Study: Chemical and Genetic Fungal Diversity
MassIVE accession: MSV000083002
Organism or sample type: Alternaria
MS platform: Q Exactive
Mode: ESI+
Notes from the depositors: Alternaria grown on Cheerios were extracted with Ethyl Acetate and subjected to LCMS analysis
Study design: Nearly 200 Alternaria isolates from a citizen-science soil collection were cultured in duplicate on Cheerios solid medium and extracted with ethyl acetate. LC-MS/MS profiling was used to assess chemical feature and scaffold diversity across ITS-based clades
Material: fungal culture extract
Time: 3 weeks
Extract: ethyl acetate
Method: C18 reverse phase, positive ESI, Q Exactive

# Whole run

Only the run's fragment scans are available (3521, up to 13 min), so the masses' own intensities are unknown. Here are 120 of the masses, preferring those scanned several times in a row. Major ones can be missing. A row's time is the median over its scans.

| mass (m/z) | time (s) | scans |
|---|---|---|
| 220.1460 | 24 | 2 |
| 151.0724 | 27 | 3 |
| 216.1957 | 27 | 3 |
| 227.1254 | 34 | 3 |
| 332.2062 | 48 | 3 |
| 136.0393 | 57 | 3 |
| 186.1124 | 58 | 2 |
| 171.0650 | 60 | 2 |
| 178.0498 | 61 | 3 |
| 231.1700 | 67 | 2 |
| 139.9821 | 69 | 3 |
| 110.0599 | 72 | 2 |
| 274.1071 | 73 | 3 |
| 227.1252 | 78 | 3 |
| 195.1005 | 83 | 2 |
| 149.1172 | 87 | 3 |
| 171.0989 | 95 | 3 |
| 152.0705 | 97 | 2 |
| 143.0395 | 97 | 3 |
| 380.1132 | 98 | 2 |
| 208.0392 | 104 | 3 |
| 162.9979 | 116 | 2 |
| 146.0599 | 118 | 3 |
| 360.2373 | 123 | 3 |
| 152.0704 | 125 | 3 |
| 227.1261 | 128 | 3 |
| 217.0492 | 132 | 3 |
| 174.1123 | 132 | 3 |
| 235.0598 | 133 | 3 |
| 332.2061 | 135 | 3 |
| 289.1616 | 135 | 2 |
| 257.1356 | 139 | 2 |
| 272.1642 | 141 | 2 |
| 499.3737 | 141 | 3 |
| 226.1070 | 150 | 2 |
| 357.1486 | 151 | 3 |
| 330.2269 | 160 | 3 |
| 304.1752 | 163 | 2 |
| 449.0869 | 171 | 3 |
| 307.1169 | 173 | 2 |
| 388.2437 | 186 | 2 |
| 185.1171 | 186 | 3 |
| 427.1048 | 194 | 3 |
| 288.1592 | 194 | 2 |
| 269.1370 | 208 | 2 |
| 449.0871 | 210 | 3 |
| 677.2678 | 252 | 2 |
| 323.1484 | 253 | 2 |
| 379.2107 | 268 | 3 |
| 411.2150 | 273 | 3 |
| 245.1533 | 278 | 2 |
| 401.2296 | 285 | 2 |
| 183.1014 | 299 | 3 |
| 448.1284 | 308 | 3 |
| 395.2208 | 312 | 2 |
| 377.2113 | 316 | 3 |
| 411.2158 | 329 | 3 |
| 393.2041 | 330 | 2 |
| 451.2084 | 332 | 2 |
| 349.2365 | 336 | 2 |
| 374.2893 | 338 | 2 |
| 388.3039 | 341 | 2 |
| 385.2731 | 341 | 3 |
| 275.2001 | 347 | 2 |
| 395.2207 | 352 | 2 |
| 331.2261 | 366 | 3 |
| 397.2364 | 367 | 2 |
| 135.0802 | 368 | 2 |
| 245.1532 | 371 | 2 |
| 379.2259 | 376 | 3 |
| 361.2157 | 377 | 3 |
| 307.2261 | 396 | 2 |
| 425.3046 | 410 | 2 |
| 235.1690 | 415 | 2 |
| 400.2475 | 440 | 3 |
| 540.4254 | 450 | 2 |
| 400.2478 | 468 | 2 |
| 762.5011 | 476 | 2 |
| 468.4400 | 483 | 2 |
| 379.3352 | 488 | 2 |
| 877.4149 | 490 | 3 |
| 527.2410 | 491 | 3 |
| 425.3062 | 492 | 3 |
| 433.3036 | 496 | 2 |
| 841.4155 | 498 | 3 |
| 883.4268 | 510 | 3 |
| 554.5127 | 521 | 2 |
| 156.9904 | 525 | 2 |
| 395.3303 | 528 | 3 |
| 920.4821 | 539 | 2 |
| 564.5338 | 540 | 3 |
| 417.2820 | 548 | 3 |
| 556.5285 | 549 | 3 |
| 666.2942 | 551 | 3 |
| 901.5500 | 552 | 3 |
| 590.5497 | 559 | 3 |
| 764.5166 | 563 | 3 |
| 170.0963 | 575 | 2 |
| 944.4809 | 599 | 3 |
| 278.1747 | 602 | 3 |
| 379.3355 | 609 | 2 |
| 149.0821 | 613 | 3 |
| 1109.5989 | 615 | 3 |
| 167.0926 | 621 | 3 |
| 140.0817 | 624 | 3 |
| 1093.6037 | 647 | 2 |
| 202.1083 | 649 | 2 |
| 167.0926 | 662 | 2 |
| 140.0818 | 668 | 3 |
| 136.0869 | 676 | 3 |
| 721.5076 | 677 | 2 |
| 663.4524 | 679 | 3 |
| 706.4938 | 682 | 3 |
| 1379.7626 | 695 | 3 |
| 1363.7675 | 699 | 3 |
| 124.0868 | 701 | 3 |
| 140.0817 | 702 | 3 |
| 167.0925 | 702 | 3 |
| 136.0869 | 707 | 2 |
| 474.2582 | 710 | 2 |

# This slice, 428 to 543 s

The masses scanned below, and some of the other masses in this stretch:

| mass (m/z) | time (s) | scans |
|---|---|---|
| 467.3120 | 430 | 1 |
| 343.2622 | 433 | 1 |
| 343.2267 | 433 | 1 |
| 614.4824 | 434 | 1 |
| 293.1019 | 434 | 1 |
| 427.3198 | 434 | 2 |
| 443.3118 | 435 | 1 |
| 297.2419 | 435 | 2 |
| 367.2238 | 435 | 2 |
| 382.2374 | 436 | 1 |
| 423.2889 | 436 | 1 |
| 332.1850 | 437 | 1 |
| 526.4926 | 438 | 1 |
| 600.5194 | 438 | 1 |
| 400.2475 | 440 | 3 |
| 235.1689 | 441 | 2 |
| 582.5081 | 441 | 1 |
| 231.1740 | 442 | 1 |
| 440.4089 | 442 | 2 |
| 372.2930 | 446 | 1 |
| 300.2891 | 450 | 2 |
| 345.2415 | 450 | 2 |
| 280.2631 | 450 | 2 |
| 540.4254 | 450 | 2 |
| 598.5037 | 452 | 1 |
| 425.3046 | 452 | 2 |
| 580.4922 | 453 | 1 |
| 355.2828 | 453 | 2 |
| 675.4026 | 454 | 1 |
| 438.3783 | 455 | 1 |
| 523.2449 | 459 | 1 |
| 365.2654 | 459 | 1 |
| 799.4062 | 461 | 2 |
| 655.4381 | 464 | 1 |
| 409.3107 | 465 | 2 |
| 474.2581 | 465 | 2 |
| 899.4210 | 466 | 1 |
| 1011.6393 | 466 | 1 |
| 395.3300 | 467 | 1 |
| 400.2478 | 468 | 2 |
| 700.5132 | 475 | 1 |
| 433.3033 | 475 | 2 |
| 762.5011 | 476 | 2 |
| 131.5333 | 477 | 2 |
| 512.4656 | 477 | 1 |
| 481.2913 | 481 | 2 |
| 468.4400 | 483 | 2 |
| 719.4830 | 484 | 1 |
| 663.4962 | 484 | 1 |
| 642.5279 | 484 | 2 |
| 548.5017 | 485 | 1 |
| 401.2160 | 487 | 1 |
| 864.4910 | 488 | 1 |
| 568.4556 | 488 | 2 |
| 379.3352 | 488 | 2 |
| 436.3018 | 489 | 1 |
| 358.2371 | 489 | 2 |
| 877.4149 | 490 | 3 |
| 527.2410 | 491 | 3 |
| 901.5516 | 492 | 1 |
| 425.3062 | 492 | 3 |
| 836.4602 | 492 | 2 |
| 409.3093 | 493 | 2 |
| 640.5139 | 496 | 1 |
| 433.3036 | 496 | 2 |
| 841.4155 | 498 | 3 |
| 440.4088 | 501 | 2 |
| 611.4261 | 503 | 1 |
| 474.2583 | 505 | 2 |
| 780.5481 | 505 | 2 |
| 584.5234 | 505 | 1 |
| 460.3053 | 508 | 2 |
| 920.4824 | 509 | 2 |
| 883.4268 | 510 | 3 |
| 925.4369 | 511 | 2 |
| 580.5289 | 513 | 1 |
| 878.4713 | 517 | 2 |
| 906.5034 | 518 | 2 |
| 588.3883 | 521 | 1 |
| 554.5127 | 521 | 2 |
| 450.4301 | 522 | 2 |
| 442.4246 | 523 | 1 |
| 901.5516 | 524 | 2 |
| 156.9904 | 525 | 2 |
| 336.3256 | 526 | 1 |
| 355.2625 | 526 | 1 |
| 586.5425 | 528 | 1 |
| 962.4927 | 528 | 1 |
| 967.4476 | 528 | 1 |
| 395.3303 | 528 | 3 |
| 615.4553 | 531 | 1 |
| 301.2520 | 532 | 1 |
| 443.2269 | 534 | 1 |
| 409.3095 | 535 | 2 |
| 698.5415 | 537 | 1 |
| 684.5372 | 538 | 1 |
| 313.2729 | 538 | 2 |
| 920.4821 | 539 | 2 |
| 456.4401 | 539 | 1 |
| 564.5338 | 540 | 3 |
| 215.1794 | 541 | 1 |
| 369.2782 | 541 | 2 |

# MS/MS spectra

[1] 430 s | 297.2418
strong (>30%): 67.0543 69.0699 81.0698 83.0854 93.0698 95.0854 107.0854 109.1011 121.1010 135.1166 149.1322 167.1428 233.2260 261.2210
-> Assigned product ions: 233.2260 C17H29+, 135.1166 C10H15+, 121.1010 C9H13+, 95.0854 C7H11+, 83.0854 C6H11+, 81.0698 C6H9+. Composition C18H33O3+; not identified further.

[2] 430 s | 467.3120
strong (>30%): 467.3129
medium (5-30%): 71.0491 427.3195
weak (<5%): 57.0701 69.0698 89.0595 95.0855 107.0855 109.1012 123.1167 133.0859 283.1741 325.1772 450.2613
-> Fragments: 427.3195 C28H43O3+, 325.1772 C19H26NaO3+, 123.1167 C9H15+, 109.1012 C8H13+, 95.0855 C7H11+, 71.0491 C4H7O+. C28H44NaO4+; most likely C28H44O4 as [M+Na]+. No structure assigned.

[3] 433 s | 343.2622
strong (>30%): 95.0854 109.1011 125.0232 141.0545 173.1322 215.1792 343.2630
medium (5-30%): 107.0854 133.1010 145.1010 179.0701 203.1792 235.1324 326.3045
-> Assigned ions: 109.1011 C8H13+, 95.0854 C7H11+. Composition C23H35O2+; not identified further.

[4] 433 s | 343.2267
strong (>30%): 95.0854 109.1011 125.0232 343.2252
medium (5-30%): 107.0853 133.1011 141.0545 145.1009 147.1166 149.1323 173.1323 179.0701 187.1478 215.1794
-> Assigned product ions: 125.0232 C6H5O3+, 109.1011 C8H13+. Composition C22H31O3+; not identified further.

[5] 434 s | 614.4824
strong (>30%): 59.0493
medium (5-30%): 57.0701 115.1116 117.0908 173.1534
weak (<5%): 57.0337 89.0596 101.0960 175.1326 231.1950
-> C31H68NO10+; most likely C31H64O10 as [M+NH4]+. No structure assigned. Class: Organooxygen compounds.
Ranked candidates for C31H64O10 [M+NH4]+: CCCCOCC(C)OCC(C)OCC(C)OCC(C)OCC(C)OCC(C)OCC(C)OCC(C)OCC(C)O, p=0.46; CCCCOC(C)COC(C)COC(C)COC(C)COC(C)COC(C)COC(C)COC(C)COC(C)CO, p=0.09; not listed, p=0.45

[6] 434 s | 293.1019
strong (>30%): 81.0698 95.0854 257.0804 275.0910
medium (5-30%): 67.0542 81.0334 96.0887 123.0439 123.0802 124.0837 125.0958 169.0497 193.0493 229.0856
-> Assigned product ions: 257.0804 C15H13O4+, 95.0854 C7H11+. C15H17O6+; most likely C15H16O6 as [M+H]+. No structure assigned.

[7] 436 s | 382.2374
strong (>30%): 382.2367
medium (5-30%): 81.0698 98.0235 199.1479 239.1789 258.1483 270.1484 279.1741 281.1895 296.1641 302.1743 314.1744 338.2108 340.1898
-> Assigned ions: 338.2108 C22H28NO2+, 314.1744 C19H24NO3+, 302.1743 C18H24NO3+, 296.1641 C19H22NO2+, 239.1789 C18H23+, 81.0698 C6H9+. Composition C24H32NO3+; not identified further.

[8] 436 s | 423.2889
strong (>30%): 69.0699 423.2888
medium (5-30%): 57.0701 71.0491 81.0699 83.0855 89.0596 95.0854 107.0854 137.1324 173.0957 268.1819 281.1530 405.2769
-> Composition C28H39O3+; not identified further.

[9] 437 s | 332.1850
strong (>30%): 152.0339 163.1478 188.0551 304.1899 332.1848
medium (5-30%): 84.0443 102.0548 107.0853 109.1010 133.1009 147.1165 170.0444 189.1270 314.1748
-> Fragment formulas: 304.1899 C18H26NO3+, 163.1478 C12H19+, 152.0339 C7H6NO3+. Composition C19H26NO4+; not identified further.

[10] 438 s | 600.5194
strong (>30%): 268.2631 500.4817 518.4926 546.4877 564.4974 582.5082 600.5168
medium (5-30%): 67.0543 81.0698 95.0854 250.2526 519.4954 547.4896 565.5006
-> Assigned product ions: 564.4974 C35H66NO4+, 546.4877 C35H64NO3+, 518.4926 C34H64NO2+. Composition C35H70NO6+; not identified further.

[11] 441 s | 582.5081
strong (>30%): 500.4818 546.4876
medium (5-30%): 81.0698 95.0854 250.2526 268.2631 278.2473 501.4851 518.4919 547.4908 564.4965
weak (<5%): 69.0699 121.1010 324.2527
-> Composition C35H68NO5+; not identified further.

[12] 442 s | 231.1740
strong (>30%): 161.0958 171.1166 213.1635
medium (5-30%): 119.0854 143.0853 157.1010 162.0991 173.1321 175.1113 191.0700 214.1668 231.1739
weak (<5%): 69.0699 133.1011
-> Assigned ions: 213.1635 C16H21+, 171.1166 C13H15+, 161.0958 C11H13O+. Composition C16H23O+; not identified further.

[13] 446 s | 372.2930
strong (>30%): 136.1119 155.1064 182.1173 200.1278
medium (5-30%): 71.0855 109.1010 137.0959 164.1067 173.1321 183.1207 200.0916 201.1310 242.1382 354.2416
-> Tentative composition C20H39N2O4+. The selected precursor is its M+1 isotope peak.

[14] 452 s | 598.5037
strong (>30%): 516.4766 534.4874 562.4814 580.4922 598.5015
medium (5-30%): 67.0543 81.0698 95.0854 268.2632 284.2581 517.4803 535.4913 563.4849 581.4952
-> Fragment formulas: 562.4814 C35H64NO4+, 534.4874 C34H64NO3+, 516.4766 C34H62NO2+. Composition C35H68NO6+; not identified further.

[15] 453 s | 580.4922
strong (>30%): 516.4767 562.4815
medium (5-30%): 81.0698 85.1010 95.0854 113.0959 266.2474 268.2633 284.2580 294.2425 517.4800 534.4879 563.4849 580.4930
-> Assigned ions: 562.4815 C35H64NO4+, 534.4879 C34H64NO3+, 516.4767 C34H62NO2+. Composition C35H66NO5+; not identified further.

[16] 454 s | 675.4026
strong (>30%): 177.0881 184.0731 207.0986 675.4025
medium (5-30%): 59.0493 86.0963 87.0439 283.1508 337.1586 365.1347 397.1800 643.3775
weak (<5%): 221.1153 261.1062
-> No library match. No formula scored well. Small ions: 87.0439 C4H7O2+, 86.0963 C5H12N+, 59.0493 C3H7O+.

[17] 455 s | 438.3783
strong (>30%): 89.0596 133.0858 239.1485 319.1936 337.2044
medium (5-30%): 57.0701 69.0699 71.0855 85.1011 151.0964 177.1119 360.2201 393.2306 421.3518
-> C23H52NO6+; most likely C23H48O6 as [M+NH4]+. No structure assigned. Class: Organooxygen compounds.
Ranked candidates for C23H48O6 [M+NH4]+: 2-[2-[2-[2-(2-tridecoxyethoxy)ethoxy]ethoxy]ethoxy]ethanol, CCCCCCCCCCCCCOCCOCCOCCOCCOCCO, p=0.14; CCCCCCCCCCCC(C)OCCOCCOCCOCCOCCO (in silico), p=0.09; CCCCCCCC(CCCCC)OCCOCCOCCOCCOCCO, p=0.03; not listed, p=0.74

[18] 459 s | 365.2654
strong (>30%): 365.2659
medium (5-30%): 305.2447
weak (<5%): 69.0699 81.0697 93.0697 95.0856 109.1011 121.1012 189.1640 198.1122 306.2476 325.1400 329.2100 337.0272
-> Tentative composition C20H38NaO4+. This ion alone may not settle the call.

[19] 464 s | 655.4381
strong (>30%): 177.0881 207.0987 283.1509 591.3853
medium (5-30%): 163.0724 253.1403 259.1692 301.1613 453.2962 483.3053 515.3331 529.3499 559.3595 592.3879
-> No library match. No formula scored well.

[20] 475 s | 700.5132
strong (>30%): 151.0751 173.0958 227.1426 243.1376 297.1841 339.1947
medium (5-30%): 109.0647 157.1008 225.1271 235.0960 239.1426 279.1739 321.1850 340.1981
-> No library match. Ranked ion formulas (unconfirmed): C42H70NO7+, score 0.83. Top candidate: [M+H]+ of C42H69NO7. Small ions: 157.1008 C12H13+, 151.0751 C9H11O2+, 109.0647 C7H9O+.

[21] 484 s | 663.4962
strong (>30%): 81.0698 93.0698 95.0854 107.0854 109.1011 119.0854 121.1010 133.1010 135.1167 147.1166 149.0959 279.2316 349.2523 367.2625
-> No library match. Ranked ion formulas (unconfirmed): C43H67O5+, score 0.24. Small ions: 121.1010 C9H13+, 109.1011 C8H13+, 107.0854 C8H11+, 95.0854 C7H11+, 81.0698 C6H9+.

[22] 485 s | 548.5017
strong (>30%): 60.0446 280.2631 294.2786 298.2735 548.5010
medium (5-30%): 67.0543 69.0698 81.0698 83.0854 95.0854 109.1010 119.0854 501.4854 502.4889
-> Assigned product ions: 298.2735 C18H36NO2+, 294.2786 C19H36NO+, 280.2631 C18H34NO+, 60.0446 C2H6NO+. C35H66NO3+; most likely C35H67NO4 as [M+H-H2O]+. No structure assigned.

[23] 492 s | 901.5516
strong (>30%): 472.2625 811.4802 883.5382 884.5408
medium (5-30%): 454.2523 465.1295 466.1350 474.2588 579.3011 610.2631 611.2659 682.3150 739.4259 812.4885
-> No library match. No formula scored well.

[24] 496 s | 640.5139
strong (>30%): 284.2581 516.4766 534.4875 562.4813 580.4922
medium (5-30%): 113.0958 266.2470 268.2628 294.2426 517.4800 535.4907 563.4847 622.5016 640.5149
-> Fragments: 580.4922 C35H66NO5+, 562.4813 C35H64NO4+, 534.4875 C34H64NO3+, 516.4766 C34H62NO2+, 284.2581 C17H34NO2+, 266.2470 C17H32NO+. C37H70NO7+; most likely C37H69NO7 as [M+H]+. No structure assigned.

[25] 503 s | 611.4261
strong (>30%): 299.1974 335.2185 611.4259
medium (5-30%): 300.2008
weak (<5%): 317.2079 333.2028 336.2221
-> Composition C36H60NaO6+; not identified further. This ion alone may not settle the call.

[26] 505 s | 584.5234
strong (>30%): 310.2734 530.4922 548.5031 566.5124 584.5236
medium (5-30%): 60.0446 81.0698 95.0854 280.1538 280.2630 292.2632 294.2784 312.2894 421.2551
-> Fragments: 548.5031 C35H66NO3+, 530.4922 C35H64NO2+, 310.2734 C19H36NO2+. C35H70NO5+; most likely C35H69NO5 as [M+H]+. No structure assigned.

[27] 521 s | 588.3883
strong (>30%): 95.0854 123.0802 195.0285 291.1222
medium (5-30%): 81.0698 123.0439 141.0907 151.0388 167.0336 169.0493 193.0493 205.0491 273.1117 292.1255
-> C34H54NO7+; most likely C34H50O7 as [M+NH4]+. No structure assigned.

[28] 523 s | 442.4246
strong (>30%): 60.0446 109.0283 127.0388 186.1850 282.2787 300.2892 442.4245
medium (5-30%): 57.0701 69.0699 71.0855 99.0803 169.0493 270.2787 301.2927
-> Fragment formulas: 300.2892 C18H38NO2+, 282.2787 C18H36NO+, 186.1850 C11H24NO+, 60.0446 C2H6NO+. Tentative composition C27H56NO3+.

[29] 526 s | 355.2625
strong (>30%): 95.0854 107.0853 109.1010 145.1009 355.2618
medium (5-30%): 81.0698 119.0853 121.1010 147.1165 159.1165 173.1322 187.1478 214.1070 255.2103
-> Peaks explained: 187.1478 C14H19+, 145.1009 C11H13+, 109.1010 C8H13+, 107.0853 C8H11+, 95.0854 C7H11+, 81.0698 C6H9+. Composition C24H35O2+; not identified further.

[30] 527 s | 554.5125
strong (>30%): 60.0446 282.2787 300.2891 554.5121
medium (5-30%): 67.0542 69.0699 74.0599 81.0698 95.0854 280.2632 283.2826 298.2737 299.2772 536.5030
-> Peaks explained: 300.2891 C18H38NO2+, 282.2787 C18H36NO+, 60.0446 C2H6NO+. Composition C34H68NO4+; not identified further.

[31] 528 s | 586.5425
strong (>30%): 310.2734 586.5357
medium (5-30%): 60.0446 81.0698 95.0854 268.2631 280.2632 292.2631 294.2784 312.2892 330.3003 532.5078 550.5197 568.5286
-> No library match. No formula scored well. Small ions: 95.0854 C7H11+, 81.0698 C6H9+, 60.0446 C2H6NO+.

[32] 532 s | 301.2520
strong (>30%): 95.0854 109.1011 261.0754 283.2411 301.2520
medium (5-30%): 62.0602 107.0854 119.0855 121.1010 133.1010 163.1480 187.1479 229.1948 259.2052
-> Fragments: 283.2411 C21H31+, 109.1011 C8H13+. Composition C21H33O+; not identified further.

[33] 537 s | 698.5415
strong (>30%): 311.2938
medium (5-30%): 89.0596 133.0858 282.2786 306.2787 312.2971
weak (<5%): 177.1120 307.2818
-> Fragments: 311.2938 C20H39O2+, 306.2787 C20H36NO+, 133.0858 C6H13O3+, 89.0596 C4H9O2+. Composition C36H76NO11+; not identified further.

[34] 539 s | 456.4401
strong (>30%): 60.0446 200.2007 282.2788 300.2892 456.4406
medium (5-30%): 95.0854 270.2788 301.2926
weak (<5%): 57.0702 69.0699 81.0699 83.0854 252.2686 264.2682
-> Fragments: 300.2892 C18H38NO2+, 60.0446 C2H6NO+. Tentative composition C28H58NO3+.

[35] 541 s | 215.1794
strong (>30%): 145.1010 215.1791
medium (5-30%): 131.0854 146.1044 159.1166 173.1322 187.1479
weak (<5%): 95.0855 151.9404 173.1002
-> Assigned product ions: 187.1479 C14H19+, 173.1322 C13H17+, 159.1166 C12H15+, 145.1010 C11H13+, 131.0854 C10H11+. Composition C16H23+; not identified further.

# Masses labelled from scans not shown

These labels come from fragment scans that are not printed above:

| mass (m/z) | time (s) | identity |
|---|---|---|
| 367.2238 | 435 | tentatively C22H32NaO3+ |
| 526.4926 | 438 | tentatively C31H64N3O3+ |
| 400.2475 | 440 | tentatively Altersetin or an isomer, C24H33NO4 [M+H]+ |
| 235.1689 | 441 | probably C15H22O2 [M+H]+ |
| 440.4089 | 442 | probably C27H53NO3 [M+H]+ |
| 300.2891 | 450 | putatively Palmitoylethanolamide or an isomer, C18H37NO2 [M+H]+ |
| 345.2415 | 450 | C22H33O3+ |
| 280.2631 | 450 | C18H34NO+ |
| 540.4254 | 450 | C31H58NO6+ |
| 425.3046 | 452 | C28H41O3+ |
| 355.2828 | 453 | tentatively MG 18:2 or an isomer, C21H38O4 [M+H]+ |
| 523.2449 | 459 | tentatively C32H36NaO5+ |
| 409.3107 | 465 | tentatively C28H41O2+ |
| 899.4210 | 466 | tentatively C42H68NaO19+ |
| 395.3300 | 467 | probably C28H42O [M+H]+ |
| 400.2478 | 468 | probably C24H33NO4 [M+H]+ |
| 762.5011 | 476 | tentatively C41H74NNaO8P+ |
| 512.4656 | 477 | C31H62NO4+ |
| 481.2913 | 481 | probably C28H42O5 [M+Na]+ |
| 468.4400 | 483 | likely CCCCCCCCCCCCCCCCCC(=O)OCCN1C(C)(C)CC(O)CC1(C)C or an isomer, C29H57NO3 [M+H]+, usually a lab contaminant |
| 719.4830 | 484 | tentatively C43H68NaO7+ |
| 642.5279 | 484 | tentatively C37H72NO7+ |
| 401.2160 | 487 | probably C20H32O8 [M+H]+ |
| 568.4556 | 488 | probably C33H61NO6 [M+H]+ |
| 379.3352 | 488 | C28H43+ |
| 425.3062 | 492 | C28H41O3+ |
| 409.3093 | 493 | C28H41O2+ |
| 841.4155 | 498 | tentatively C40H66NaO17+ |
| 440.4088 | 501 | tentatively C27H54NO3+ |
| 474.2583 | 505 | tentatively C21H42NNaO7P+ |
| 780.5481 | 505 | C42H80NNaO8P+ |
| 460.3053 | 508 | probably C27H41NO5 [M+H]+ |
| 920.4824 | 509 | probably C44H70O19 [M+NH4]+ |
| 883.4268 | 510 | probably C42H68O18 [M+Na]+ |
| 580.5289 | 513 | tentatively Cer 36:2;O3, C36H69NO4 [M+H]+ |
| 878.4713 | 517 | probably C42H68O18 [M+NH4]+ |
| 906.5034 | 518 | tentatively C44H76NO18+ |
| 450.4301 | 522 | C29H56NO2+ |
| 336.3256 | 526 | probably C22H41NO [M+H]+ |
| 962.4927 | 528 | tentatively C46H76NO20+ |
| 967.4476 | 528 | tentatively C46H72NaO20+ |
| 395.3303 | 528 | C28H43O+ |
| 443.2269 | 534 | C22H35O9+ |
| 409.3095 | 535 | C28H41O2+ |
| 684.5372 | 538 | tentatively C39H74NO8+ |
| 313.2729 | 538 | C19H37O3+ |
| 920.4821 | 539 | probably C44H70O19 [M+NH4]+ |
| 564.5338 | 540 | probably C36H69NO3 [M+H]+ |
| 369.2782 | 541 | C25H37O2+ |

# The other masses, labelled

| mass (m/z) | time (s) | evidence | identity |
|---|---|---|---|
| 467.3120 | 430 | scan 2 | probably C28H44O4 [M+Na]+ |
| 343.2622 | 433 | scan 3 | C23H35O2+ |
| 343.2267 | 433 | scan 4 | C22H31O3+ |
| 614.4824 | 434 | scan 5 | probably C31H64O10 [M+NH4]+ |
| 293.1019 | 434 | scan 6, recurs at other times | probably C15H16O6 [M+H]+ (perhaps background, or a peak's tail) |
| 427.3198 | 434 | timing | probably [M+H-H2O]+ of the molecule that gives 467.3120 (C28H44O4) |
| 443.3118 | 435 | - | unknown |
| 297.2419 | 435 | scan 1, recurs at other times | C18H33O3+ (perhaps background, or a peak's tail) |
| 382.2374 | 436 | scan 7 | C24H32NO3+ |
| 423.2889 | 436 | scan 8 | C28H39O3+ |
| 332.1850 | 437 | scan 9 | C19H26NO4+ |
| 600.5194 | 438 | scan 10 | C35H70NO6+ |
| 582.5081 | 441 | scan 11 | C35H68NO5+ |
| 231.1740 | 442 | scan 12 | C16H23O+ |
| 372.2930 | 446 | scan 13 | perhaps an isotope peak of C20H39N2O4+ |
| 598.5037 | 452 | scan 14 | C35H68NO6+ |
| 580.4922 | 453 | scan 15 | C35H66NO5+ |
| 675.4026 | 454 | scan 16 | unknown |
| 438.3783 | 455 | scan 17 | probably C23H48O6 [M+NH4]+ |
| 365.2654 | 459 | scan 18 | tentatively C20H38NaO4+ |
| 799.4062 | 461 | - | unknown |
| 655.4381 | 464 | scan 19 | unknown |
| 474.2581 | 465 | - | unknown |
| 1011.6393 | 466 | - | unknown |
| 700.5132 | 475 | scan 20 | unknown |
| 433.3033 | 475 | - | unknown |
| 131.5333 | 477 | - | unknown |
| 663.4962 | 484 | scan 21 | unknown |
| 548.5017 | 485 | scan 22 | probably C35H67NO4 [M+H-H2O]+ |
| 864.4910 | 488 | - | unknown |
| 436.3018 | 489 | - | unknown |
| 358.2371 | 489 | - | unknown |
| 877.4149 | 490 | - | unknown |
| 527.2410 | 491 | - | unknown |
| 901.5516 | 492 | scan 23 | unknown |
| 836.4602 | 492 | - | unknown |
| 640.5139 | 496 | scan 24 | probably C37H69NO7 [M+H]+ |
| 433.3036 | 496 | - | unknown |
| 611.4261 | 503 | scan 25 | probably C36H60NaO6+ |
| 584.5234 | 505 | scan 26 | probably C35H69NO5 [M+H]+ |
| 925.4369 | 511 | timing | probably [M+Na]+ of the molecule that gives 920.4824 (C44H70O19) |
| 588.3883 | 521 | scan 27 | probably C34H50O7 [M+NH4]+ |
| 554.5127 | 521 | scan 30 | C34H68NO4+ |
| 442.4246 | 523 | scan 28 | tentatively C27H56NO3+ |
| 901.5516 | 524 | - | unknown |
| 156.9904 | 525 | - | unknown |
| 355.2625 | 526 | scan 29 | C24H35O2+ |
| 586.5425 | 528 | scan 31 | unknown |
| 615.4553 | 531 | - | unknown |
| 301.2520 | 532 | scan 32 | C21H33O+ |
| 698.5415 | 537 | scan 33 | C36H76NO11+ |
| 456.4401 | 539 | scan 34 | tentatively C28H58NO3+ |
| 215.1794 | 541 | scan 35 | C16H23+ |

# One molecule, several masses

- At 430 s, 2 masses probably come from one molecule, C28H44O4: 467.3120 [M+Na]+ and 427.3198 [M+H-H2O]+.
- At 509 s, 2 masses probably come from one molecule, C44H70O19: 920.4824 [M+NH4]+ and 925.4369 [M+Na]+.